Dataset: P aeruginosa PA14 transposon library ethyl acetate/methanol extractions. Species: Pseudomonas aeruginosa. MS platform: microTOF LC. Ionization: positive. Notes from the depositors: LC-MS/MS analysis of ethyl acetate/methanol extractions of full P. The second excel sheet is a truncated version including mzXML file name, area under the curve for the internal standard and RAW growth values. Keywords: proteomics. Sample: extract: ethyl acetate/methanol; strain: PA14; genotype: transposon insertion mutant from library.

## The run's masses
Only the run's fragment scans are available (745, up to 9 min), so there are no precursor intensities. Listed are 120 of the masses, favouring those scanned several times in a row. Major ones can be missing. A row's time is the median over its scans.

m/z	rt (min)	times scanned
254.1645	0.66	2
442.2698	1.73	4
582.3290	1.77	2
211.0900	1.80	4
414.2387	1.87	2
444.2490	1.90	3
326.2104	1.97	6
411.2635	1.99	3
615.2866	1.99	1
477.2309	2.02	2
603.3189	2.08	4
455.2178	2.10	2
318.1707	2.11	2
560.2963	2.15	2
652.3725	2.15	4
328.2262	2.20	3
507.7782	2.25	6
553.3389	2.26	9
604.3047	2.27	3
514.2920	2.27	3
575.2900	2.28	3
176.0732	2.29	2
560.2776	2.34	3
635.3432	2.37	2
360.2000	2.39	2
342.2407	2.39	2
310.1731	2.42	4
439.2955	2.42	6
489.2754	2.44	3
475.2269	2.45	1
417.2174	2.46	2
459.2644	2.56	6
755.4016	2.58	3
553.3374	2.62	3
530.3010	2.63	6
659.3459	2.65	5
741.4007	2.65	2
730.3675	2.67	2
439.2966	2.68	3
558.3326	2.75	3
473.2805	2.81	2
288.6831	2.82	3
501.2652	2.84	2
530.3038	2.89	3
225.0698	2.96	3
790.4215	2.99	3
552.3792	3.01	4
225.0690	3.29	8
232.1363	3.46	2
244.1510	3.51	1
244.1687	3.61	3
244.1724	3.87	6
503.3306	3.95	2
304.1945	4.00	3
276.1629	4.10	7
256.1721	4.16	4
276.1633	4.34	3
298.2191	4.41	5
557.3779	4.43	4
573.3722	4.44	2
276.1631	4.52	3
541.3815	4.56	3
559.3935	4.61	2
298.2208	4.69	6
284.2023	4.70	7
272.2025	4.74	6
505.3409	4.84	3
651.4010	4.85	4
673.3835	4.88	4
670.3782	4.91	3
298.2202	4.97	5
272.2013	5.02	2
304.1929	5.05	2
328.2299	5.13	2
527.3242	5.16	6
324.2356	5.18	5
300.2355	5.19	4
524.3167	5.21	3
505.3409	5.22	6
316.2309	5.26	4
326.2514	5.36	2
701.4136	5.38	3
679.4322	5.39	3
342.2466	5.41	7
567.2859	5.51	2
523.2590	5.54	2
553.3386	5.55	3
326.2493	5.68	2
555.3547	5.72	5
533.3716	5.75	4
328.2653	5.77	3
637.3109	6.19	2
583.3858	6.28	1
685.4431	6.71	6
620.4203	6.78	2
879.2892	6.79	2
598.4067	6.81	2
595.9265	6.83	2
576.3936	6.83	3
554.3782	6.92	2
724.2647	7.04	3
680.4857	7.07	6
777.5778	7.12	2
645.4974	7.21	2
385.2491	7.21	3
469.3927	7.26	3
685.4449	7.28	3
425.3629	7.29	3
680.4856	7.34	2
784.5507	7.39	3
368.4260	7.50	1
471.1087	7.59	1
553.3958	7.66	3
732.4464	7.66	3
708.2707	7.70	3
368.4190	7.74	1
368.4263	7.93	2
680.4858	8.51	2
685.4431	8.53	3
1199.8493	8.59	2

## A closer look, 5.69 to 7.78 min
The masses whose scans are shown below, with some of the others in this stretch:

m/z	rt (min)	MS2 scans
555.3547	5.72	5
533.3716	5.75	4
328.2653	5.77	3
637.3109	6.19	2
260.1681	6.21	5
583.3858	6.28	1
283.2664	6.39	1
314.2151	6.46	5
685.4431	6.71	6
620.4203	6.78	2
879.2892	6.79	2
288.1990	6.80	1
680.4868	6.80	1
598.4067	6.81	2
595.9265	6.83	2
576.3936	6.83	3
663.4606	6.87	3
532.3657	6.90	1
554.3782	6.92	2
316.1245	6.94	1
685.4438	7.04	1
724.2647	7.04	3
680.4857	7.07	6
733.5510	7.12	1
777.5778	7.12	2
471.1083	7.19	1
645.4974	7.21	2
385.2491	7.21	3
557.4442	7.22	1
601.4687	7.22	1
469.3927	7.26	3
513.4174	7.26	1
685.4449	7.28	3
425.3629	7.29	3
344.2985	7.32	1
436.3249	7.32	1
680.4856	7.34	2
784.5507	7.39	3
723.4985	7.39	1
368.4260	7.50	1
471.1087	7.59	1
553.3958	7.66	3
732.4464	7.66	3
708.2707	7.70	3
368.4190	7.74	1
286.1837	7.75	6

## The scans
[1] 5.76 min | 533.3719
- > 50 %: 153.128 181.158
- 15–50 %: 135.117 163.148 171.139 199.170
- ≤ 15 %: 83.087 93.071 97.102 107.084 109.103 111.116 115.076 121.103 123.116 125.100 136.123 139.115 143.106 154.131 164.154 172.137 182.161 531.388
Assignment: [M+H]+ of C28H52O9; a weak lead is CCCCCCCCCC(CC(=O)OC(CCCCCCC)CC(=O)O)OC1OC(C)C(O)C(O)C1O or something close to it. Estimated probability 0.52. Class: Fatty Acyls.
Peaks:
- 93.071 C7H9+
- 97.102 C7H13+
- 111.116 C8H15+
- 115.076 C6H11O2+
- 121.103 C9H13+
- 123.116 C9H15+
- 135.117 C10H15+
- 143.106 C8H15O2+
- 153.128 C10H17O+
- 163.148 C12H19+
- 171.139 C10H19O2+
- 181.158 C12H21O+
- 199.170 C12H23O2+
Chance of each structure for C28H52O9 [M+H]+:
- CCCCCCCCCC(CC(=O)OC(CCCCCCC)CC(=O)O)OC1OC(C)C(O)C(O)C1O: 26%
- CCCCCCCCCC(CC(=O)O)OC(=O)CC(CCCCCCC)OC1OC(C)C(O)C(O)C1O: 18%
- other: 56%

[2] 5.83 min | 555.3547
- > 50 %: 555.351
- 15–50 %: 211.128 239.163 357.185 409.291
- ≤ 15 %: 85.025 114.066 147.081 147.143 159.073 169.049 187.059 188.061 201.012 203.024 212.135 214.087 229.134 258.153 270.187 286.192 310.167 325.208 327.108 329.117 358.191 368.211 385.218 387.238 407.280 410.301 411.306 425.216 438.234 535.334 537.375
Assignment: Appears at about the same time as scan 1, and together they fit one molecule, C28H52O9, as [M+H]+ there and [M+Na]+ here. Without that clue: [M+Na]+ of C28H52O9; a weak lead is CCCCCCCCCC(CC(=O)O)OC(=O)CC(CCCCCCC)OC1OC(C)C(O)C(O)C1O or something close to it. Estimated probability 0.51. Class: Fatty Acyls.
Peaks:
- 85.025 C2H6NaO2+
- 147.081 C10H11O+
- 211.128 C10H20NaO3+
- 327.108 C13H20NaO8+
- 329.117 C13H22NaO8+
- 357.185 C16H30NaO7+
- 407.280 C22H40NaO5+
- 409.291 C22H42NaO5+
- 425.216 C20H34NaO8+
- 555.351 C28H52NaO9+ (precursor)
Chance of each structure for C28H52O9 [M+Na]+:
- CCCCCCCCCC(CC(=O)O)OC(=O)CC(CCCCCCC)OC1OC(C)C(O)C(O)C1O: 40%
- CCCCCCCCCC(CC(=O)OC(CCCCCCC)CC(=O)O)OC1OC(C)C(O)C(O)C1O: 15%
- other: 45%

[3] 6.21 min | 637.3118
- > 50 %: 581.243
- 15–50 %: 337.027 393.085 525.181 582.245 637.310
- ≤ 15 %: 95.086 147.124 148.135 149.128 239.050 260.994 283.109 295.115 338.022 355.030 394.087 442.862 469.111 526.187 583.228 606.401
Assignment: Ion formula probably C33H51O8P2+. Estimated probability 0.58.
Peaks:
- 95.086 C7H11+
- 393.085 C15H23O8P2+
- 525.181 C25H35O8P2+
- 581.243 C29H43O8P2+
- 637.310 C33H51O8P2+ (precursor)
Chance of each structure for C33H50O8P2 [M+H]+:
- CC(C)(C)c1ccc(OP2(=O)OCC3(CO2)COP(=O)(Oc2ccc(C(C)(C)C)cc2C(C)(C)C)OC3)c(C(C)(C)C)c1: 47%
- other: 53%

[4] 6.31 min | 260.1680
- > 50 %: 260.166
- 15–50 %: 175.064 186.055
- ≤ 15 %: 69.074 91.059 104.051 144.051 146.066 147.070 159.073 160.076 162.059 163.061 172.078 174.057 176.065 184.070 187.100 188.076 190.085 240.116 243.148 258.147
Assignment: C16H22NO2+; most likely C16H21NO2 as [M+H]+. No structure assigned.

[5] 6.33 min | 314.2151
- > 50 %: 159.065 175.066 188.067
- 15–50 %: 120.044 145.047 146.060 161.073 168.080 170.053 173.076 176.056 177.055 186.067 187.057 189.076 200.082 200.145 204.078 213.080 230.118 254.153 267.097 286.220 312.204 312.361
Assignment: Ion formula probably C20H28NO2+. This scan alone may not settle the call.

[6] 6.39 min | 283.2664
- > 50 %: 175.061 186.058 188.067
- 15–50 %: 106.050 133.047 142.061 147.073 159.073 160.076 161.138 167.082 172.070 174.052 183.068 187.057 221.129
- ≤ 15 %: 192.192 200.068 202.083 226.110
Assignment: Ion formula probably C18H35O2+. This scan alone may not settle the call. Much of the strong signal is not assigned to this ion.

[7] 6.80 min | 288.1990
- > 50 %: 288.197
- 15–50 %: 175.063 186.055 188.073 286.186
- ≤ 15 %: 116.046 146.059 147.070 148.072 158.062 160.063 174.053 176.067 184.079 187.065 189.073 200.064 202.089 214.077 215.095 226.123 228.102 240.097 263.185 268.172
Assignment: Likely magnesium adduct ion: MgC14H29N2ONa+. Estimated probability 0.58.

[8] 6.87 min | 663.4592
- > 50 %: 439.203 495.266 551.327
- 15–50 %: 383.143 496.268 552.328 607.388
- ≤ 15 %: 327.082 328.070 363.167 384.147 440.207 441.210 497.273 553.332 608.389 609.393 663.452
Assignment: [M+H]+ of C42H63O4P, probably Tris(2,4-di-tert-butylphenyl)phosphate, CC(C)(C)c1ccc(OP(=O)(Oc2ccc(C(C)(C)C)cc2C(C)(C)C)Oc2ccc(C(C)(C)C)cc2C(C)(C)C)c(C(C)(C)C)c1. Estimated probability 0.83.
Peaks:
- 383.143 C22H24O4P+
- 439.203 C26H32O4P+
- 495.266 C30H40O4P+
- 551.327 C34H48O4P+
- 607.388 C38H56O4P+
- 663.452 C42H64O4P+ (precursor)
Chance of each structure for C42H63O4P [M+H]+:
- Tris(2,4-di-tert-butylphenyl)phosphate, CC(C)(C)c1ccc(OP(=O)(Oc2ccc(C(C)(C)C)cc2C(C)(C)C)Oc2ccc(C(C)(C)C)cc2C(C)(C)C)c(C(C)(C)C)c1: 83%
- other: 17%

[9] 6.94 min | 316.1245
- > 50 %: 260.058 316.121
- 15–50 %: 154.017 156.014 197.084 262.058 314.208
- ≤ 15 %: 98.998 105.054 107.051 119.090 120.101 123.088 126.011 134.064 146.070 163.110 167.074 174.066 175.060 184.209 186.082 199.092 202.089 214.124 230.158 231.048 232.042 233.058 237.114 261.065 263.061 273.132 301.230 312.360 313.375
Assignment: Tentatively Bumetrizole, Cc1cc(-n2nc3ccc(Cl)cc3n2)c(O)c(C(C)(C)C)c1 (C17H18ClN3O, [M+H]+). Estimated probability 0.56.
Peaks:
- 107.051 C7H7O+
- 126.011 C6H5ClN+
- 146.070 C8H8N3+
- 154.017 C6H5ClN3+
- 197.084 C10H14ClN2+
- 214.124 C14H16NO+
- 260.058 C13H11ClN3O+
- 316.121 C17H19ClN3O+ (precursor)
Chance of each structure for C17H18ClN3O [M+H]+:
- Bumetrizole, Cc1cc(-n2nc3ccc(Cl)cc3n2)c(O)c(C(C)(C)C)c1: 56%
- other: 44%

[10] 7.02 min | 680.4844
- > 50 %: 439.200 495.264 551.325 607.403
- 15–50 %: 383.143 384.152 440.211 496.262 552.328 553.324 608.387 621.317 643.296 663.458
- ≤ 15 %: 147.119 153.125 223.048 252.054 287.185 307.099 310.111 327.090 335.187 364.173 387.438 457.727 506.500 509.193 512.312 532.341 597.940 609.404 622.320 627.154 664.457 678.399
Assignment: Ion formula probably C42H67NO4P+. This scan alone may not settle the call. Estimated probability 0.67.
Peaks:
- 383.143 C22H24O4P+
- 439.200 C26H32O4P+
- 495.264 C30H40O4P+
- 496.262 C29H39NO4P+
- 551.325 C34H48O4P+
- 552.328 C33H47NO4P+
- 608.387 C37H55NO4P+
- 609.404 C38H58O4P+
- 663.458 C42H64O4P+

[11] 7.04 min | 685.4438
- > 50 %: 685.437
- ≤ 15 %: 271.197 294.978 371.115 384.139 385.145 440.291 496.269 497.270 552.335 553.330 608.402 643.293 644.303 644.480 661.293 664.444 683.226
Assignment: Composition C42H63NaO4P+; not identified further. Another ion of the same compound would help confirm this.

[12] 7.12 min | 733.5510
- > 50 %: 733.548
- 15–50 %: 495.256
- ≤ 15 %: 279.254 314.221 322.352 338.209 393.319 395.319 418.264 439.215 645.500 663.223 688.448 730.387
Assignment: Ion formula probably C39H78N2O8P+. Another ion of the same compound would help confirm this.

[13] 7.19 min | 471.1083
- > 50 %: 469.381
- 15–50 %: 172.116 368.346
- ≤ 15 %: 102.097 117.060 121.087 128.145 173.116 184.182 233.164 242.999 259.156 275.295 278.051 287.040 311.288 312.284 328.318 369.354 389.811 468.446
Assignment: Ion formula probably C26H16N4NaO4+. Another ion of the same compound would help confirm this. Much of the strong signal is not assigned to this ion.

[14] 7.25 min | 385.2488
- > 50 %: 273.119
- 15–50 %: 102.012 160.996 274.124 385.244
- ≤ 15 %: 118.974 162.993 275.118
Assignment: C19H37N4S2+; most likely C19H36N4S2 as [M+H]+. No structure assigned. Estimated probability 0.71.
Peaks:
- 118.974 C2H3N2S2+
- 273.119 C11H21N4S2+
- 385.244 C19H37N4S2+ (precursor)
Chance of each structure for C19H36N4S2 [M+H]+:
- 6-(dioctylamino)-1H-1,3,5-triazine-2,4-dithione, CCCCCCCCN(CCCCCCCC)c1nc(=S)[nH]c(=S)[nH]1: 10%
- 6-[bis(2-ethylhexyl)amino]-1H-1,3,5-triazine-2,4-dithione, CCCCC(CC)CN(CC(CC)CCCC)c1nc(=S)[nH]c(=S)[nH]1: 6%
- other: 84%

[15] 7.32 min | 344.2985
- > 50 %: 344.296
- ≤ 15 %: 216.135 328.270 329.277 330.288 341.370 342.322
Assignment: Ion formula probably C23H38NO+. This scan alone may not settle the call.

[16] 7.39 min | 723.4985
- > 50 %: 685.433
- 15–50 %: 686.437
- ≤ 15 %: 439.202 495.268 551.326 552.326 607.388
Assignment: Ion formula probably C39H73NaO8P+. Another ion of the same compound would help confirm this. Much of the strong signal is not assigned to this ion.

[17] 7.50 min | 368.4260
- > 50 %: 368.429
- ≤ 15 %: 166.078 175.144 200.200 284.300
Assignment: Ion formula probably C25H54N+. This scan alone may not settle the call.

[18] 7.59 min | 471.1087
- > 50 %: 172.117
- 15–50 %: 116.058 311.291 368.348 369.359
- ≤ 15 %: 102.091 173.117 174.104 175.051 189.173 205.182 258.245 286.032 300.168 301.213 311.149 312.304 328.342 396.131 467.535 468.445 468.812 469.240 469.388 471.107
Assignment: Composition C26H16N4NaO4+; not identified further. Another ion of the same compound would help confirm this.

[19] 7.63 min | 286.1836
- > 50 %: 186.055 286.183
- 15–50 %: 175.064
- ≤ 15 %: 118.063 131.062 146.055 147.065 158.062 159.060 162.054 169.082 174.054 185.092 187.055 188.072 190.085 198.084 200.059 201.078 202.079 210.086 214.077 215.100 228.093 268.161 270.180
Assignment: C18H24NO2+; most likely C18H23NO2 as [M+H]+. No structure assigned. This scan alone may not settle the call. Estimated probability 0.73.
Peaks:
- 162.054 C9H8NO2+
- 174.054 C10H8NO2+
- 186.055 C11H8NO2+
- 188.072 C11H10NO2+
- 190.085 C11H12NO2+
- 286.183 C18H24NO2+ (precursor)
Chance of each structure for C18H23NO2 [M+H]+:
- 1-hydroxy-2-(non-1-en-1-yl)quinolin-4-one, CCCCCCCC=Cc1cc(=O)c2ccccc2n1O: 27%
- CCCCCCCC=Cc1[nH]c2ccccc2c(=O)c1O (in silico): 5%
- other: 68%

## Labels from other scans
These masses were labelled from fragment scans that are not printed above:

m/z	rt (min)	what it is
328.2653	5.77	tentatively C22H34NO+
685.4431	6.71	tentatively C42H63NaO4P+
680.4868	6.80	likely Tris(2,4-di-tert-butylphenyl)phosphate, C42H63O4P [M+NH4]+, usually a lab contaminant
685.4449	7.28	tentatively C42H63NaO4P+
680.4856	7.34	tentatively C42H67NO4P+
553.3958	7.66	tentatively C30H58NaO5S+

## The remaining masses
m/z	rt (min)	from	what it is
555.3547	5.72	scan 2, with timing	tentatively CCCCCCCCCC(CC(=O)O)OC(=O)CC(CCCCCCC)OC1OC(C)C(O)C(O)C1O or an isomer, C28H52O9 [M+Na]+, though it may just be [M+Na]+ of the molecule that gives 533.3716 (C28H52O9)
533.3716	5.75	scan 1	tentatively CCCCCCCCCC(CC(=O)OC(CCCCCCC)CC(=O)O)OC1OC(C)C(O)C(O)C1O or an isomer, C28H52O9 [M+H]+
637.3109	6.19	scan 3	tentatively C33H51O8P2+
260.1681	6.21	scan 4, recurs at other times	probably C16H21NO2 [M+H]+ (perhaps background, or a peak's tail)
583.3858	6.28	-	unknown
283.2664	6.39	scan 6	tentatively C18H35O2+ (the spectrum may be mixed)
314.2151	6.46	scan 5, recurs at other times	tentatively C20H28NO2+ (perhaps background, or a peak's tail)
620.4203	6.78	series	probably an ethoxylated polymer, one of a series with steps of C2H4O
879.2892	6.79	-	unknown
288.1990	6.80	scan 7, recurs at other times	probably a magnesium adduct ion (perhaps background, or a peak's tail)
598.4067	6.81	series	probably an ethoxylated polymer, one of a series with steps of C2H4O
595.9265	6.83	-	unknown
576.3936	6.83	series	probably an ethoxylated polymer, one of a series with steps of C2H4O
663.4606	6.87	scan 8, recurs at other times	likely Tris(2,4-di-tert-butylphenyl)phosphate, C42H63O4P [M+H]+, usually a lab contaminant (perhaps background, or a peak's tail)
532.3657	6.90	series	probably an ethoxylated polymer, one of a series with steps of C2H4O
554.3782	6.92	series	probably an ethoxylated polymer, one of a series with steps of C2H4O
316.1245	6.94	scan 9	tentatively Bumetrizole, C17H18ClN3O [M+H]+, usually a lab contaminant
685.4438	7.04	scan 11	probably C42H63NaO4P+
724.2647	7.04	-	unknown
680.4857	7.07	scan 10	tentatively C42H67NO4P+
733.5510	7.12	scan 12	tentatively C39H78N2O8P+
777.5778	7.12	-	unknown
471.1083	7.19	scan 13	tentatively C26H16N4NaO4+ (the spectrum may be mixed)
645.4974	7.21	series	probably an ethoxylated polymer, one of a series with steps of C2H4O
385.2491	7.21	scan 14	probably C19H36N4S2 [M+H]+
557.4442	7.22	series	probably an ethoxylated polymer, one of a series with steps of C2H4O
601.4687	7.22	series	probably an ethoxylated polymer, one of a series with steps of C2H4O
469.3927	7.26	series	probably an ethoxylated polymer, one of a series with steps of C2H4O
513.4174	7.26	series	probably an ethoxylated polymer, one of a series with steps of C2H4O
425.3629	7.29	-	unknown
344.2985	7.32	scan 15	tentatively C23H38NO+
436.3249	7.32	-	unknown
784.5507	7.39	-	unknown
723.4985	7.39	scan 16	tentatively C39H73NaO8P+ (the spectrum may be mixed)
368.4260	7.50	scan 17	tentatively C25H54N+
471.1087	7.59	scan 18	probably C26H16N4NaO4+
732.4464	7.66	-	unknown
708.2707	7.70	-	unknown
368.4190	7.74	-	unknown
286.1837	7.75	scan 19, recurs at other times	probably C18H23NO2 [M+H]+ (perhaps background, or a peak's tail)